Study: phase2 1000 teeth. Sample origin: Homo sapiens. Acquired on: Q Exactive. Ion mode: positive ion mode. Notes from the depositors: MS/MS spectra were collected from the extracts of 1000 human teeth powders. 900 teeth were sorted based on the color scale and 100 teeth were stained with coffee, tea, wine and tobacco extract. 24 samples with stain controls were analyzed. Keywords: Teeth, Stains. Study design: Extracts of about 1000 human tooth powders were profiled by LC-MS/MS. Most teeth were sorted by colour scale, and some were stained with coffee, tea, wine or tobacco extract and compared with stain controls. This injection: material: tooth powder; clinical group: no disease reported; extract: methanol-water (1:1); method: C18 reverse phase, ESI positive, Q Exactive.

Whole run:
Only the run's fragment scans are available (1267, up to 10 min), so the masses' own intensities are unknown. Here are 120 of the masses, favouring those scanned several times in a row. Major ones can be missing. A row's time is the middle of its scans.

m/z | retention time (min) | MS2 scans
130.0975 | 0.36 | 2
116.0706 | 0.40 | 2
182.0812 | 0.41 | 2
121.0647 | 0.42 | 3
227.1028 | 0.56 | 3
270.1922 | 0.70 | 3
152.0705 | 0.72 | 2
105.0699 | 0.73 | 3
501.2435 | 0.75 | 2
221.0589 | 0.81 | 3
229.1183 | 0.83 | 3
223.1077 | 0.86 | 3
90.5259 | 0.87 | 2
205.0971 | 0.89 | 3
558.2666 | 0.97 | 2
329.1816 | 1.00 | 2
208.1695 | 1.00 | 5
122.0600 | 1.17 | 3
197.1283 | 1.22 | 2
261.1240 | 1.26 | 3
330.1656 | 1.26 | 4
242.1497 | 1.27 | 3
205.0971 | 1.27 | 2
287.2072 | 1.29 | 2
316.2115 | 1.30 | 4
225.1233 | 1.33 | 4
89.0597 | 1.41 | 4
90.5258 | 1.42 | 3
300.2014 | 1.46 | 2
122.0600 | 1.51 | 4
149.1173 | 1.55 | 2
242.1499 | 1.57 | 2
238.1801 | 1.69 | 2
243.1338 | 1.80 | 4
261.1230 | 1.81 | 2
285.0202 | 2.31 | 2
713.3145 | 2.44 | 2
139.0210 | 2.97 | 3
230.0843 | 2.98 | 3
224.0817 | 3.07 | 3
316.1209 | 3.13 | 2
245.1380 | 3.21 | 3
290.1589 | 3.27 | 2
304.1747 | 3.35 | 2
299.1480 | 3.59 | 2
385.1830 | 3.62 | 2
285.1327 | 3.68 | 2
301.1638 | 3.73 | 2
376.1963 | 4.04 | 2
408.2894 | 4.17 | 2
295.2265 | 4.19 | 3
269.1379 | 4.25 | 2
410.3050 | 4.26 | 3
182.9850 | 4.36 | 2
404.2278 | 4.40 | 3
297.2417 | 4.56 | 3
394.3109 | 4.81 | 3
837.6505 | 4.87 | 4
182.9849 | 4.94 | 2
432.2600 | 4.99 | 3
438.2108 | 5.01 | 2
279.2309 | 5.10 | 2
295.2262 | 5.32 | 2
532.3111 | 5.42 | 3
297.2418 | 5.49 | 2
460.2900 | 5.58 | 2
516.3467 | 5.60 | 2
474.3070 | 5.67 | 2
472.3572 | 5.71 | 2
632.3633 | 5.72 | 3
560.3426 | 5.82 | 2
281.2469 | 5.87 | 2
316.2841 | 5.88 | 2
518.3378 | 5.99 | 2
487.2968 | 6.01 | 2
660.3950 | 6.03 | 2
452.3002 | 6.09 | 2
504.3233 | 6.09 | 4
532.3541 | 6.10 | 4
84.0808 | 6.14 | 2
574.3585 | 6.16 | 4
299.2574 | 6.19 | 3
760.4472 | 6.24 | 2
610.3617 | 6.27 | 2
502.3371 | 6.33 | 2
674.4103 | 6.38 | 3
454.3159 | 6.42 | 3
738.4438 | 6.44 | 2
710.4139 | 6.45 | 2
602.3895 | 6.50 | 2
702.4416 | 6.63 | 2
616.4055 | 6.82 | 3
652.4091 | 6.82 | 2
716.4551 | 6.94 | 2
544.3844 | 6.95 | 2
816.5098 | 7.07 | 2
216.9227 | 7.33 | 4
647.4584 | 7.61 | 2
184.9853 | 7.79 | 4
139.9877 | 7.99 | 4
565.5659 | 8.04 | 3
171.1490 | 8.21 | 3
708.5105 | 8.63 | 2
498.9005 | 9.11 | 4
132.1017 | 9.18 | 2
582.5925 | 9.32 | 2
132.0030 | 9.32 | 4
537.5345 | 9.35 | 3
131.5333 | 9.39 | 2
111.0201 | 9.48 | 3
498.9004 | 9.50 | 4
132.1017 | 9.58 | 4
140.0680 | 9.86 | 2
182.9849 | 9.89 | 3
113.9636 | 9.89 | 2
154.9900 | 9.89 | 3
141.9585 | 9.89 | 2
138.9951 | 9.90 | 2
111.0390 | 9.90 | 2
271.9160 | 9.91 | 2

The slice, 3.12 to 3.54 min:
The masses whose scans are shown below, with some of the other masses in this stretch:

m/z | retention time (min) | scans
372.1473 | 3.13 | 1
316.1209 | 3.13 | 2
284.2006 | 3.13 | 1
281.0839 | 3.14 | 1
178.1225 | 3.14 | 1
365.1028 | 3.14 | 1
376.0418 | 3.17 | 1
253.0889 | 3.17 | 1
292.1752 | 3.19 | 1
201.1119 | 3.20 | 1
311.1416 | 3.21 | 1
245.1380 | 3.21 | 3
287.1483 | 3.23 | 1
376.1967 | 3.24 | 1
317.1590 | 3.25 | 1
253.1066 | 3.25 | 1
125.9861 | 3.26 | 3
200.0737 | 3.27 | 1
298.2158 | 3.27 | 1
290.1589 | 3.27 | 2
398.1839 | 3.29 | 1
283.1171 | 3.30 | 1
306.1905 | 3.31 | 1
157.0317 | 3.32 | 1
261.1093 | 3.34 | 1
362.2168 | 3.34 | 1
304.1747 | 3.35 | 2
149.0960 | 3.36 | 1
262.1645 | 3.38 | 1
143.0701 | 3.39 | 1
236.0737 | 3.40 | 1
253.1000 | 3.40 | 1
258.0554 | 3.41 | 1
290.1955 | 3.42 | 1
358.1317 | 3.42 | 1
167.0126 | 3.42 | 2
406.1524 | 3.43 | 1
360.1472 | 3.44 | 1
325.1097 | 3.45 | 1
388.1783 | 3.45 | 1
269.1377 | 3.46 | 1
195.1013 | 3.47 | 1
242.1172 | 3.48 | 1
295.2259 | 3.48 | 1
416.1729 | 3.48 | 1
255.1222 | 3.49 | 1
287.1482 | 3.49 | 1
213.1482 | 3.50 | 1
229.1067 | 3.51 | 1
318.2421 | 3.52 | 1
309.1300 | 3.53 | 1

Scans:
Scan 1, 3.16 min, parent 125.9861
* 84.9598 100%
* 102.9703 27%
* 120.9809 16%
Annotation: Reads as calcium adduct ion (CaC3H4NO2+). Estimated probability 0.65.

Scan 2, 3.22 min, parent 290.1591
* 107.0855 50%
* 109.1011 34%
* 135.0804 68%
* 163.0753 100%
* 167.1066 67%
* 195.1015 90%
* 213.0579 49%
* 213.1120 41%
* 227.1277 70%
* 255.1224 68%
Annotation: The ion is C13H24NO6+. Estimated probability 0.94.
Peak formulas, by exact mass:
m/z 107.0855 C8H11+
m/z 109.1011 C8H13+
m/z 135.0804 C9H11O+
m/z 163.0753 C10H11O2+
m/z 167.1066 C10H15O2+
m/z 195.1015 C11H15O3+
m/z 213.1120 C11H17O4+ (C2H7NO2 lost)
m/z 227.1277 C12H19O4+ (CH5NO2 lost)
m/z 255.1224 C13H19O5+ (H2O + NH3 lost)

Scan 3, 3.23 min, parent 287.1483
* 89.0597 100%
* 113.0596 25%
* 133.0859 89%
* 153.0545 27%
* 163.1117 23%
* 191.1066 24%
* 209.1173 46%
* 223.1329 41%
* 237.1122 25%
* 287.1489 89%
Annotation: The ion is C14H23O6+. Estimated probability 0.97.
Peak formulas, by exact mass:
m/z 89.0597 C4H9O2+
m/z 113.0596 C6H9O2+
m/z 133.0859 C6H13O3+
m/z 153.0545 C8H9O3+
m/z 163.1117 C11H15O+
m/z 191.1066 C12H15O2+
m/z 209.1173 C12H17O3+ (C2H6O3 lost)
m/z 223.1329 C13H19O3+ (CH2O2 + H2O lost)
m/z 237.1122 C13H17O4+
m/z 287.1489 C14H23O6+ precursor

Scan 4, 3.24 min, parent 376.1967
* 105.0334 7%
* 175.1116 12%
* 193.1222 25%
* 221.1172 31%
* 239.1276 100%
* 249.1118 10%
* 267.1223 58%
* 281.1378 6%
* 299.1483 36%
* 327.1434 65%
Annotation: Best ion formula, uncertain: C17H30NO8+. Estimated probability 0.80.
Peak formulas, by exact mass:
m/z 105.0334 C7H5O+
m/z 175.1116 C12H15O+
m/z 193.1222 C12H17O2+
m/z 239.1276 C13H19O4+
m/z 249.1118 C14H17O4+
m/z 267.1223 C14H19O5+
m/z 281.1378 C15H21O5+
m/z 299.1483 C15H23O6+ (C2H7NO2 lost)
m/z 327.1434 C16H23O7+

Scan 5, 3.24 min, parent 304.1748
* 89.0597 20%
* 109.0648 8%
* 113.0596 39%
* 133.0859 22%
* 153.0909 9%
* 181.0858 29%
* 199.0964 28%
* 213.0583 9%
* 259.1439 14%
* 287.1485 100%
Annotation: Likely formula C14H22O6 ([M+NH4]+, ion C14H26NO6+). Estimated probability 0.87.
Peak formulas, by exact mass:
m/z 89.0597 C4H9O2+
m/z 109.0648 C7H9O+
m/z 113.0596 C6H9O2+
m/z 133.0859 C6H13O3+
m/z 153.0909 C9H13O2+
m/z 199.0964 C10H15O4+
m/z 287.1485 C14H23O6+ (NH3 lost)

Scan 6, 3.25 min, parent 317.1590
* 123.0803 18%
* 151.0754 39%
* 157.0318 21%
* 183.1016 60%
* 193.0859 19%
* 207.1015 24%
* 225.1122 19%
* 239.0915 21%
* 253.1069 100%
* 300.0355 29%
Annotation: Best ion formula, uncertain: C15H25O7+. Estimated probability 0.83.
Candidates for C15H24O7 [M+H]+, with the chance of each:
COC(=O)CC1C2C(OC)OCC2(C)C(C)(C(=O)OC)C1O: 0.21
trimethyl 3-acetylheptane-1,3,5-tricarboxylate, CCC(CC(CCC(=O)OC)(C(C)=O)C(=O)OC)C(=O)OC: 0.09
dimethyl 2-(4-ethyl-6-hydroxy-2,5-dioxohexyl)pentanedioate, CCC(CC(=O)CC(CCC(=O)OC)C(=O)OC)C(=O)CO: 0.06
something else: 0.64
Peak formulas, by exact mass:
m/z 123.0803 C8H11O+
m/z 151.0754 C9H11O2+
m/z 183.1016 C10H15O3+
m/z 207.1015 C12H15O3+
m/z 225.1122 C12H17O4+ (C3H8O3 lost)
m/z 239.0915 C12H15O5+
m/z 253.1069 C13H17O5+

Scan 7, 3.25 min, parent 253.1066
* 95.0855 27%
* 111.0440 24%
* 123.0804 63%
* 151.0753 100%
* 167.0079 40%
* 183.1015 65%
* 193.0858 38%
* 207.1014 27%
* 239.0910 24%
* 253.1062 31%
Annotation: The ion is C13H17O5+. Estimated probability 0.99.
Peak formulas, by exact mass:
m/z 95.0855 C7H11+
m/z 111.0440 C6H7O2+
m/z 123.0804 C8H11O+
m/z 151.0753 C9H11O2+
m/z 183.1015 C10H15O3+ (C3H2O2 lost)
m/z 193.0858 C11H13O3+ (C2H4O2 lost)
m/z 207.1014 C12H15O3+ (CH2O2 lost)
m/z 239.0910 C12H15O5+ (CH2 lost)
m/z 253.1062 C13H17O5+ precursor

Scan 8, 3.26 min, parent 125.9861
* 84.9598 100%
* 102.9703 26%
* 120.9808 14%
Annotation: Reads as calcium adduct ion (CaC3H4NO2+). Estimated probability 0.65.

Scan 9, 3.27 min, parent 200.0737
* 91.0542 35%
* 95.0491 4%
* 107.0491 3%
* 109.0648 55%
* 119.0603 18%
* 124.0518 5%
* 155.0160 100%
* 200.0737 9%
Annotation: The ion is C9H14NO2S+. Estimated probability 1.00. Class: Benzene and substituted derivatives.
Peak formulas, by exact mass:
m/z 91.0542 C7H7+
m/z 109.0648 C7H9O+ (C2H5NOS lost)
m/z 155.0160 C7H7O2S+ (C2H7N lost)
m/z 200.0737 C9H14NO2S+ precursor

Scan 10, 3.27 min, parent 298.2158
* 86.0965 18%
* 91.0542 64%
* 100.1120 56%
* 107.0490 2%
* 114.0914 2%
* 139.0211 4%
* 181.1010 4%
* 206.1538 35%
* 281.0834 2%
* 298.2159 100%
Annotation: Tentatively benzyl-diethyl-(2-phenylmethoxyethyl)azanium, CC[N+](CC)(CCOCc1ccccc1)Cc1ccccc1 (C20H28NO, [M]+). Estimated probability 0.67. Class: Benzene and substituted derivatives.
Candidates for C20H28NO [M]+, with the chance of each:
benzyl-diethyl-(2-phenylmethoxyethyl)azanium, CC[N+](CC)(CCOCc1ccccc1)Cc1ccccc1: 0.67
something else: 0.33
Peak formulas, by exact mass:
m/z 86.0965 C5H12N+
m/z 91.0542 C7H7+
m/z 100.1120 C6H14N+
m/z 181.1010 C14H13+
m/z 206.1538 C13H20NO+ (C7H8 lost)
m/z 298.2159 C20H28NO+ precursor

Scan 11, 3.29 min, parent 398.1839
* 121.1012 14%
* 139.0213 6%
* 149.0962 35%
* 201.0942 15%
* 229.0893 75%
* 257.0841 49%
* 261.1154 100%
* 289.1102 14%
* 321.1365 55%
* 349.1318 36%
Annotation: Low-mass fragments fit 149.0962 C10H13O+, 121.1012 C9H13+.

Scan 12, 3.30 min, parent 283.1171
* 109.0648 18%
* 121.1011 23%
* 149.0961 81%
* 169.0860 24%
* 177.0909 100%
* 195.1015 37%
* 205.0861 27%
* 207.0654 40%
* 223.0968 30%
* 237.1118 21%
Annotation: The ion is C14H19O6+. Estimated probability 0.97.
Peak formulas, by exact mass:
m/z 109.0648 C7H9O+
m/z 121.1011 C9H13+
m/z 149.0961 C10H13O+
m/z 169.0860 C9H13O3+
m/z 177.0909 C11H13O2+
m/z 195.1015 C11H15O3+ (C3H4O3 lost)
m/z 205.0861 C12H13O3+ (C2H6O3 lost)
m/z 207.0654 C11H11O4+ (C3H8O2 lost)
m/z 223.0968 C12H15O4+ (C2H4O2 lost)
m/z 237.1118 C13H17O4+ (CH2O2 lost)

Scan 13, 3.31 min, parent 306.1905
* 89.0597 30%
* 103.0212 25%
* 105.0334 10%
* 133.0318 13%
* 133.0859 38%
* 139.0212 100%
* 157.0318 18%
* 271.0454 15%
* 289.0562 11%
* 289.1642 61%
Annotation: Best ion formula, uncertain: C14H28NO6+. A better scan would help confirm this. Much of the strong signal is not assigned to this ion.

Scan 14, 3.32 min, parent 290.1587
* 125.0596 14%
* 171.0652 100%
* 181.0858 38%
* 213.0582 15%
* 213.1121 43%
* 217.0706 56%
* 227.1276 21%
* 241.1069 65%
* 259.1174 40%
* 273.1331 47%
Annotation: Best ion formula, uncertain: C13H24NO6+. Estimated probability 0.90.
Peak formulas, by exact mass:
m/z 125.0596 C7H9O2+
m/z 171.0652 C8H11O4+
m/z 181.0858 C10H13O3+
m/z 213.1121 C11H17O4+ (C2H7NO2 lost)
m/z 217.0706 C9H13O6+ (C4H11N lost)
m/z 227.1276 C12H19O4+ (CH5NO2 lost)
m/z 241.1069 C12H17O5+
m/z 259.1174 C12H19O6+ (CH5N lost)
m/z 273.1331 C13H21O6+ (NH3 lost)

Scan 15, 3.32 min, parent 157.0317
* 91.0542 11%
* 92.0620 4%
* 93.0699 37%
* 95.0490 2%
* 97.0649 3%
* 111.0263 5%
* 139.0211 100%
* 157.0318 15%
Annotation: The ion is C7H9O2S+. Estimated probability 0.99. Class: Benzene and substituted derivatives.
Peak formulas, by exact mass:
m/z 91.0542 C7H7+ (H2O2S lost)
m/z 93.0699 C7H9+ (O2S lost)
m/z 111.0263 C6H7S+ (CH2O2 lost)
m/z 139.0211 C7H7OS+ (H2O lost)
m/z 157.0318 C7H9O2S+ precursor

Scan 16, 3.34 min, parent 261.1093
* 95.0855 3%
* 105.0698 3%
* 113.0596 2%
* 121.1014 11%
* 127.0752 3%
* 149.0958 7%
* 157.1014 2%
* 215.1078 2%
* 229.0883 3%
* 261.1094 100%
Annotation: Likely formula C13H18O4 ([M+Na]+, ion C13H18NaO4+). Another ion of the same compound would help confirm this. Estimated probability 0.91.
Peak formulas, by exact mass:
m/z 95.0855 C7H11+
m/z 105.0698 C8H9+
m/z 113.0596 C6H9O2+
m/z 121.1014 C9H13+
m/z 127.0752 C7H11O2+
m/z 149.0958 C10H13O+
m/z 157.1014 C12H13+
m/z 261.1094 C13H18NaO4+ precursor

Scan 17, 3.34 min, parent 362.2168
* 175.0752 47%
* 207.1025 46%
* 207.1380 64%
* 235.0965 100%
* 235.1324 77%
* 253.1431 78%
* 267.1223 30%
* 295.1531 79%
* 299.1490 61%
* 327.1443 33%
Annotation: Best ion formula, uncertain: C17H32NO7+. Estimated probability 0.59.
Peak formulas, by exact mass:
m/z 175.0752 C11H11O2+
m/z 235.1324 C14H19O3+
m/z 253.1431 C14H21O4+
m/z 267.1223 C14H19O5+
m/z 295.1531 C16H23O5+
m/z 299.1490 C15H23O6+

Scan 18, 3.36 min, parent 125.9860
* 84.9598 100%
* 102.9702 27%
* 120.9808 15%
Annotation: Reads as calcium adduct ion (CaC3H4NO2+). Estimated probability 0.65.

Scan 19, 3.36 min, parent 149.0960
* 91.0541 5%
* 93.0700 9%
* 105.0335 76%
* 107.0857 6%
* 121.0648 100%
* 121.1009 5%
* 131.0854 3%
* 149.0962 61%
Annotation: The ion is C10H13O+. Estimated probability 1.00.
Peak formulas, by exact mass:
m/z 91.0541 C7H7+ (C3H6O lost)
m/z 93.0700 C7H9+ (C3H4O lost)
m/z 105.0335 C7H5O+ (C3H8 lost)
m/z 107.0857 C8H11+ (C2H2O lost)
m/z 121.0648 C8H9O+ (C2H4 lost)
m/z 121.1009 C9H13+ (CO lost)
m/z 149.0962 C10H13O+ precursor

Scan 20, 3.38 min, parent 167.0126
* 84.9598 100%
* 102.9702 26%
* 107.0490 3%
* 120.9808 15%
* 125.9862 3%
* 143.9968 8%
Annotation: Reads as inorganic or metal-containing ion. Estimated probability 0.80.

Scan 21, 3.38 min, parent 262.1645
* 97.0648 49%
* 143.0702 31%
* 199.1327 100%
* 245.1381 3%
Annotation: The ion is C12H24NO5+. Estimated probability 0.95.
Peak formulas, by exact mass:
m/z 97.0648 C6H9O+
m/z 143.0702 C7H11O3+
m/z 199.1327 C11H19O3+ (CH5NO2 lost)

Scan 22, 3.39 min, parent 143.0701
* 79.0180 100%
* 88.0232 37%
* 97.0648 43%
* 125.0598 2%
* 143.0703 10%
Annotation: The ion is C7H11O3+. Estimated probability 0.98.
Candidates for C7H10O3 [M+H]+, with the chance of each:
Glycidyl methacrylate, C=C(C)C(=O)OCC1CO1: 0.14
Diallyl carbonate, C=CCOC(=O)OCC=C: 0.04
something else: 0.82
Peak formulas, by exact mass:
m/z 79.0180 C5H3O+
m/z 97.0648 C6H9O+ (CH2O2 lost)
m/z 143.0703 C7H11O3+ precursor

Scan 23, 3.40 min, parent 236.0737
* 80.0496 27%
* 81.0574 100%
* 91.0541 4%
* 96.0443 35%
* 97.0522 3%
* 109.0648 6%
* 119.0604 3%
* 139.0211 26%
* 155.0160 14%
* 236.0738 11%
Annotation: Likely formula C12H13NO2S ([M+H]+, ion C12H14NO2S+). Estimated probability 0.98. Class: Benzene and substituted derivatives.
Candidates for C12H13NO2S [M+H]+, with the chance of each:
1-(4-methylphenyl)sulfonyl-4H-pyridine, Cc1ccc(S(=O)(=O)N2C=CCC=C2)cc1: 0.24
2-methyl-1-(4-methylphenyl)sulfonylpyrrole, Cc1ccc(S(=O)(=O)n2cccc2C)cc1: 0.06
1-methyl-3-(4-methylphenyl)sulfonylpyrrole, Cc1ccc(S(=O)(=O)c2ccn(C)c2)cc1: 0.05
6-(4-methylphenyl)sulfonyl-6-azabicyclo[3.1.0]hex-2-ene, Cc1ccc(S(=O)(=O)N2C3C=CCC32)cc1: 0.03
something else: 0.62
Peak formulas, by exact mass:
m/z 80.0496 C5H6N+
m/z 96.0443 C5H6NO+
m/z 109.0648 C7H9O+
m/z 139.0211 C7H7OS+ (C5H7NO lost)
m/z 155.0160 C7H7O2S+ (C5H7N lost)
m/z 236.0738 C12H14NO2S+ precursor

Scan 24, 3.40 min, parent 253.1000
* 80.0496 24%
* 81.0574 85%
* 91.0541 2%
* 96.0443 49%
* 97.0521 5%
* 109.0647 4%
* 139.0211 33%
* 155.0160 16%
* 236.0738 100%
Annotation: Elutes with scan 23, and together they fit one molecule, C12H13NO2S, as [M+H]+ there and [M+NH4]+ here. That would make the ion C12H17N2O2S+.
Candidates for C12H13NO2S [M+NH4]+, with the chance of each:
1-methyl-3-(4-methylphenyl)sulfonylpyrrole, Cc1ccc(S(=O)(=O)c2ccn(C)c2)cc1: 0.07
2-methyl-1-(4-methylphenyl)sulfonylpyrrole, Cc1ccc(S(=O)(=O)n2cccc2C)cc1: 0.05
something else: 0.88
Peak formulas, by exact mass:
m/z 80.0496 C5H6N+
m/z 96.0443 C5H6NO+
m/z 109.0647 C7H9O+
m/z 139.0211 C7H7OS+
m/z 155.0160 C7H7O2S+ (C5H10N2 lost)
m/z 236.0738 C12H14NO2S+ (NH3 lost)

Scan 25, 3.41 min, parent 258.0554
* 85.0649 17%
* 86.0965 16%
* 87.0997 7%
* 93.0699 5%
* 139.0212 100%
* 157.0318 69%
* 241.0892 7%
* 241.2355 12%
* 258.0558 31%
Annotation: Appears at about the same time as scan 23, and together they fit one molecule, C12H13NO2S, as [M+H]+ there and [M+Na]+ here. That would make the ion C12H13NNaO2S+.
Peak formulas, by exact mass:
m/z 85.0649 C5H9O+
m/z 93.0699 C7H9+
m/z 139.0212 C7H7OS+
m/z 157.0318 C7H9O2S+
m/z 258.0558 C12H13NNaO2S+ precursor

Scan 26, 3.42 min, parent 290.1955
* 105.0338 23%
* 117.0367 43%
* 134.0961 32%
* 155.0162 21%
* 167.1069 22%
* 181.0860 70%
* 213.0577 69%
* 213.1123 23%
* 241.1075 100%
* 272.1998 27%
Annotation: The ion is C14H28NO5+. A better scan would help confirm this. Much of the strong signal is not assigned to this ion.

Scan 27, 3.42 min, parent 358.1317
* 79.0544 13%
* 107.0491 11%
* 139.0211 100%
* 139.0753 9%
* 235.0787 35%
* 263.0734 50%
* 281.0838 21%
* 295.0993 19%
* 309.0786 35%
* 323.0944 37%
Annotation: Best ion formula, uncertain: C16H24NO6S+. Estimated probability 0.71.
Peak formulas, by exact mass:
m/z 79.0544 C6H7+
m/z 107.0491 C7H7O+
m/z 139.0211 C7H7OS+
m/z 139.0753 C8H11O2+
m/z 235.0787 C13H15O2S+
m/z 263.0734 C14H15O3S+
m/z 281.0838 C14H17O4S+ (C2H7NO2 lost)
m/z 295.0993 C15H19O4S+ (CH5NO2 lost)
m/z 309.0786 C15H17O5S+
m/z 323.0944 C16H19O5S+ (H2O + NH3 lost)

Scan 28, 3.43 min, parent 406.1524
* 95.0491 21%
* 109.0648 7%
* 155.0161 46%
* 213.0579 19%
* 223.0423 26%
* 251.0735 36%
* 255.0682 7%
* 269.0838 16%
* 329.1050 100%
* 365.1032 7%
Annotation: Low-mass fragments fit 109.0648 C7H9O+, 95.0491 C6H7O+.

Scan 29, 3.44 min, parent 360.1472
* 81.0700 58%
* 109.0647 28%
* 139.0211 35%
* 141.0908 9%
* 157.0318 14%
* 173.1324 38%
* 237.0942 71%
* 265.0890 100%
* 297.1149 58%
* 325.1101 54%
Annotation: Best ion formula, uncertain: C16H26NO6S+. Estimated probability 0.71.
Peak formulas, by exact mass:
m/z 81.0700 C6H9+
m/z 109.0647 C7H9O+
m/z 139.0211 C7H7OS+
m/z 141.0908 C8H13O2+
m/z 157.0318 C7H9O2S+
m/z 173.1324 C13H17+
m/z 237.0942 C13H17O2S+
m/z 265.0890 C14H17O3S+
m/z 297.1149 C15H21O4S+ (CH5NO2 lost)
m/z 325.1101 C16H21O5S+ (H2O + NH3 lost)

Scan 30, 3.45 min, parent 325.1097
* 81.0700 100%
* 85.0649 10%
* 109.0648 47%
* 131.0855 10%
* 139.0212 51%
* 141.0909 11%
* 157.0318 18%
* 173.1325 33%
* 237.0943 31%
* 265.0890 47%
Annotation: Likely formula C16H20O5S ([M+H]+, ion C16H21O5S+). Estimated probability 0.89. Class: Benzene and substituted derivatives.
Peak formulas, by exact mass:
m/z 81.0700 C6H9+
m/z 85.0649 C5H9O+
m/z 109.0648 C7H9O+
m/z 131.0855 C10H11+
m/z 139.0212 C7H7OS+
m/z 141.0909 C8H13O2+
m/z 157.0318 C7H9O2S+
m/z 173.1325 C13H17+
m/z 237.0943 C13H17O2S+ (C3H4O3 lost)
m/z 265.0890 C14H17O3S+ (C2H4O2 lost)

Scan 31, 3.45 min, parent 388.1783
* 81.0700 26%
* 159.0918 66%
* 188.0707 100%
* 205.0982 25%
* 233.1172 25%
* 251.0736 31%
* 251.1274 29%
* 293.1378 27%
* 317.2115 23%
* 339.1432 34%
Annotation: Low-mass fragments fit 159.0918 C10H11N2+, 81.0700 C6H9+.

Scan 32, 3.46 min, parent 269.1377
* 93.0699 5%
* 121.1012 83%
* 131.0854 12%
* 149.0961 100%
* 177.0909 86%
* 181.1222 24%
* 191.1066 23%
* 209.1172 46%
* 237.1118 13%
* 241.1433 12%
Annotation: The ion is C14H21O5+. Estimated probability 1.00.
Peak formulas, by exact mass:
m/z 93.0699 C7H9+
m/z 121.1012 C9H13+
m/z 131.0854 C10H11+
m/z 149.0961 C10H13O+
m/z 177.0909 C11H13O2+ (C3H8O3 lost)
m/z 181.1222 C11H17O2+ (C3H4O3 lost)
m/z 191.1066 C12H15O2+ (C2H6O3 lost)
m/z 209.1172 C12H17O3+ (C2H4O2 lost)
m/z 237.1118 C13H17O4+ (CH4O lost)
m/z 241.1433 C13H21O4+ (CO lost)

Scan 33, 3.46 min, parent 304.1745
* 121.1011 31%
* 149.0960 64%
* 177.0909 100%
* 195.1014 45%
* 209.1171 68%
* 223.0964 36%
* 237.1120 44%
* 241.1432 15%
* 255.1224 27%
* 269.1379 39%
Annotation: Likely formula C14H22O6 ([M+NH4]+, ion C14H26NO6+). Estimated probability 0.95.
Peak formulas, by exact mass:
m/z 121.1011 C9H13+
m/z 149.0960 C10H13O+
m/z 177.0909 C11H13O2+
m/z 195.1014 C11H15O3+
m/z 209.1171 C12H17O3+
m/z 223.0964 C12H15O4+
m/z 237.1120 C13H17O4+
m/z 241.1432 C13H21O4+ (CH5NO2 lost)
m/z 255.1224 C13H19O5+
m/z 269.1379 C14H21O5+ (H2O + NH3 lost)

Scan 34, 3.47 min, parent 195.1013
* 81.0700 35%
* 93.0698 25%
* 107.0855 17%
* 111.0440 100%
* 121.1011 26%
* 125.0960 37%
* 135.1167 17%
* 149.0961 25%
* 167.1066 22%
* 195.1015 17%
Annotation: The ion is C11H15O3+. Estimated probability 0.99.
Peak formulas, by exact mass:
m/z 81.0700 C6H9+
m/z 93.0698 C7H9+
m/z 107.0855 C8H11+ (C3H4O3 lost)
m/z 111.0440 C6H7O2+ (C5H8O lost)
m/z 121.1011 C9H13+ (C2H2O3 lost)
m/z 125.0960 C8H13O+ (C3H2O2 lost)
m/z 149.0961 C10H13O+ (CH2O2 lost)
m/z 167.1066 C10H15O2+ (CO lost)
m/z 195.1015 C11H15O3+ precursor

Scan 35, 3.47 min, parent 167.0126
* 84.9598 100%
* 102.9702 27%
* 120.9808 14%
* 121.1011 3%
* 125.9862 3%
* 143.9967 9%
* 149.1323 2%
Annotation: Reads as inorganic or metal-containing ion. Estimated probability 0.80.

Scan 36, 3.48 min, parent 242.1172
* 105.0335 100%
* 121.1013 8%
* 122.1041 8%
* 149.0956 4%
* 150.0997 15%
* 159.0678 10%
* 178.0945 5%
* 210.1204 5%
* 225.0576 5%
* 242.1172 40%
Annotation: The ion is C15H16NO2+. Another ion of the same compound would help confirm this. Estimated probability 0.93.
Peak formulas, by exact mass:
m/z 105.0335 C7H5O+
m/z 121.1013 C9H13+
m/z 149.0956 C10H13O+ (C5H3NO lost)
m/z 159.0678 C10H9NO+•
m/z 242.1172 C15H16NO2+ precursor

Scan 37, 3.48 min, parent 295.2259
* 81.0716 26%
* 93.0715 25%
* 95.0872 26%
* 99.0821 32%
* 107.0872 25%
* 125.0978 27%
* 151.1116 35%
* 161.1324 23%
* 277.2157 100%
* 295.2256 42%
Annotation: The ion is C18H31O3+. A better scan would help confirm this. Much of the strong signal is not assigned to this ion.

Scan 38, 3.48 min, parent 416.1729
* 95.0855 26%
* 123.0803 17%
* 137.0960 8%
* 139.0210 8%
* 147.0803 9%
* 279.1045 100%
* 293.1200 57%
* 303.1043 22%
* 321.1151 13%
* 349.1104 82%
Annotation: Candidate ion formulas, none certain: C19H30NO7S+, score 0.85. If C19H30NO7S+: fragments: 349.1104 C18H21O5S+, 321.1151 C17H21O4S+, 303.1043 C17H19O3S+, 293.1200 C16H21O3S+, 279.1045 C15H19O3S+, 147.0803 C10H11O+, 139.0210 C7H7OS+, 137.0960 C9H13O+, 123.0803 C8H11O+, 95.0855 C7H11+.

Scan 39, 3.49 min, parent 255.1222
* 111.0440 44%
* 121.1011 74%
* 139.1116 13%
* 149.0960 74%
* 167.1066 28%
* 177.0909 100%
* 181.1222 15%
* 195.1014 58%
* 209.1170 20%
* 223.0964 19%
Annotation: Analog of 6-Acetoxy-piliformic-acid (CC(=O)OCCCCCC=C(C(=O)O)C(C)C(=O)O); mass difference -18.0106, -H2O. That gives C13H19O5+. Most simply water lost: an anhydro form, or an in-source dehydration ion of the same compound, position undetermined. Treat the relationship as a lead only.
Peak formulas, by exact mass:
m/z 111.0440 C6H7O2+
m/z 121.1011 C9H13+
m/z 139.1116 C9H15O+
m/z 149.0960 C10H13O+
m/z 167.1066 C10H15O2+ (C3H4O3 lost)
m/z 177.0909 C11H13O2+ (C2H6O3 lost)
m/z 181.1222 C11H17O2+ (C2H2O3 lost)
m/z 195.1014 C11H15O3+ (C2H4O2 lost)
m/z 209.1170 C12H17O3+ (CH2O2 lost)

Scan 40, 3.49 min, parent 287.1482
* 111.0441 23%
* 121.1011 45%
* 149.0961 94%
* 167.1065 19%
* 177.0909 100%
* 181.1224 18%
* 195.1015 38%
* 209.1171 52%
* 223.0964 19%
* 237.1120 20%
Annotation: Likely formula C14H22O6 ([M+H]+, ion C14H23O6+). Estimated probability 0.95.
Peak formulas, by exact mass:
m/z 111.0441 C6H7O2+
m/z 121.1011 C9H13+
m/z 149.0961 C10H13O+
m/z 167.1065 C10H15O2+
m/z 177.0909 C11H13O2+
m/z 181.1224 C11H17O2+
m/z 195.1015 C11H15O3+ (C3H8O3 lost)
m/z 209.1171 C12H17O3+ (C2H6O3 lost)
m/z 223.0964 C12H15O4+
m/z 237.1120 C13H17O4+

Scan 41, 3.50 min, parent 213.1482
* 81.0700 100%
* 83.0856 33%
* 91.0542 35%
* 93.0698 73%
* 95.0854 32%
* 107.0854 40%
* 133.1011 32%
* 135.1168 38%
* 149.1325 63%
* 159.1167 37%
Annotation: The ion is C12H21O3+. Estimated probability 1.00.
Peak formulas, by exact mass:
m/z 81.0700 C6H9+
m/z 83.0856 C6H11+
m/z 91.0542 C7H7+
m/z 93.0698 C7H9+
m/z 95.0854 C7H11+
m/z 107.0854 C8H11+
m/z 133.1011 C10H13+
m/z 135.1168 C10H15+ (C2H6O3 lost)
m/z 149.1325 C11H17+ (CH2O2 + H2O lost)
m/z 159.1167 C12H15+ (3 H2O lost)

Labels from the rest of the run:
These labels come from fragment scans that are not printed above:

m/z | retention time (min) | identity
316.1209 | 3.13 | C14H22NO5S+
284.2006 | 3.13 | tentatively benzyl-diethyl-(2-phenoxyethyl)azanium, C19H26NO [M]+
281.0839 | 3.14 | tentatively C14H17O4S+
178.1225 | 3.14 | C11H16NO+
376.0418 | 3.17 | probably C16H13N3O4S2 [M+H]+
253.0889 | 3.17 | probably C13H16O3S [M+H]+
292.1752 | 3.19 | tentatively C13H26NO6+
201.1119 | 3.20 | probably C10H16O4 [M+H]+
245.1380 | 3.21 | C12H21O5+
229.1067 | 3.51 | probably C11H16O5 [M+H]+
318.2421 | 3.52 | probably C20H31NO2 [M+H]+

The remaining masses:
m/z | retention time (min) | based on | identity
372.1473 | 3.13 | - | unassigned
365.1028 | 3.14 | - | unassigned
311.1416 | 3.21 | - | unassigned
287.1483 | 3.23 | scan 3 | C14H23O6+
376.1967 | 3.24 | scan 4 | tentatively C17H30NO8+
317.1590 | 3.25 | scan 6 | tentatively C15H25O7+
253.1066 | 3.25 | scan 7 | C13H17O5+
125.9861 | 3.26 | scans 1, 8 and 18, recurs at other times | probably a calcium adduct ion (perhaps background, or a peak's tail)
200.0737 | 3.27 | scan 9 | C9H14NO2S+
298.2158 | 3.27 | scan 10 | tentatively benzyl-diethyl-(2-phenylmethoxyethyl)azanium, C20H28NO [M]+
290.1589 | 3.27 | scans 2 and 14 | C13H24NO6+
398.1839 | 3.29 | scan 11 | unassigned
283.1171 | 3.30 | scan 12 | C14H19O6+
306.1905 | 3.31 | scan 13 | tentatively C14H28NO6+ (the spectrum may be mixed)
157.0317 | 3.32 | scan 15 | C7H9O2S+
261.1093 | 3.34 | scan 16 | probably C13H18O4 [M+Na]+
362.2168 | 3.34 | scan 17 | tentatively C17H32NO7+
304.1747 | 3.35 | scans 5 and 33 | probably C14H22O6 [M+NH4]+
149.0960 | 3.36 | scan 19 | C10H13O+
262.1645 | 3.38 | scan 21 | C12H24NO5+
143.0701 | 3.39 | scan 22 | C7H11O3+
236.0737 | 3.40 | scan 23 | probably C12H13NO2S [M+H]+
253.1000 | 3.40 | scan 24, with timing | probably [M+NH4]+ of the molecule that gives 236.0737 (C12H13NO2S)
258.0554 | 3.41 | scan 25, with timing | probably [M+Na]+ of the molecule that gives 236.0737 (C12H13NO2S)
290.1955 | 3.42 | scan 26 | probably C14H28NO5+ (the spectrum may be mixed)
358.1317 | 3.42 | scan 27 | tentatively C16H24NO6S+
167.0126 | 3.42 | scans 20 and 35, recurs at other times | probably an inorganic or metal-containing ion (perhaps background, or a peak's tail)
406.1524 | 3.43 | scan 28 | unassigned
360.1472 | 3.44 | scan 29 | tentatively C16H26NO6S+
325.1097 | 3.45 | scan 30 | probably C16H20O5S [M+H]+
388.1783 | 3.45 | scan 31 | unassigned
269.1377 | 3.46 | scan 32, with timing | probably [M+H-H2O]+ of the molecule that gives 287.1482 (C14H22O6)
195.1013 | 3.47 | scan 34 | C11H15O3+
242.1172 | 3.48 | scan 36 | probably C15H16NO2+
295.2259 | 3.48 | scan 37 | probably C18H31O3+ (the spectrum may be mixed)
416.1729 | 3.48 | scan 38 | unassigned
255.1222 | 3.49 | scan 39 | C13H19O5+
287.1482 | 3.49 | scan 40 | probably C14H22O6 [M+H]+
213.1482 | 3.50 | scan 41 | C12H21O3+
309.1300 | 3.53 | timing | probably [M+Na]+ of the molecule that gives 287.1482 (C14H22O6)

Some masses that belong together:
- At 3.40 min, 3 masses probably come from one molecule, C12H13NO2S: 236.0737 [M+H]+, 258.0554 [M+Na]+ and 253.1000 [M+NH4]+.
- At 3.49 min, 3 masses probably come from one molecule, C14H22O6: 287.1482 [M+H]+, 309.1300 [M+Na]+ and 269.1377 [M+H-H2O]+.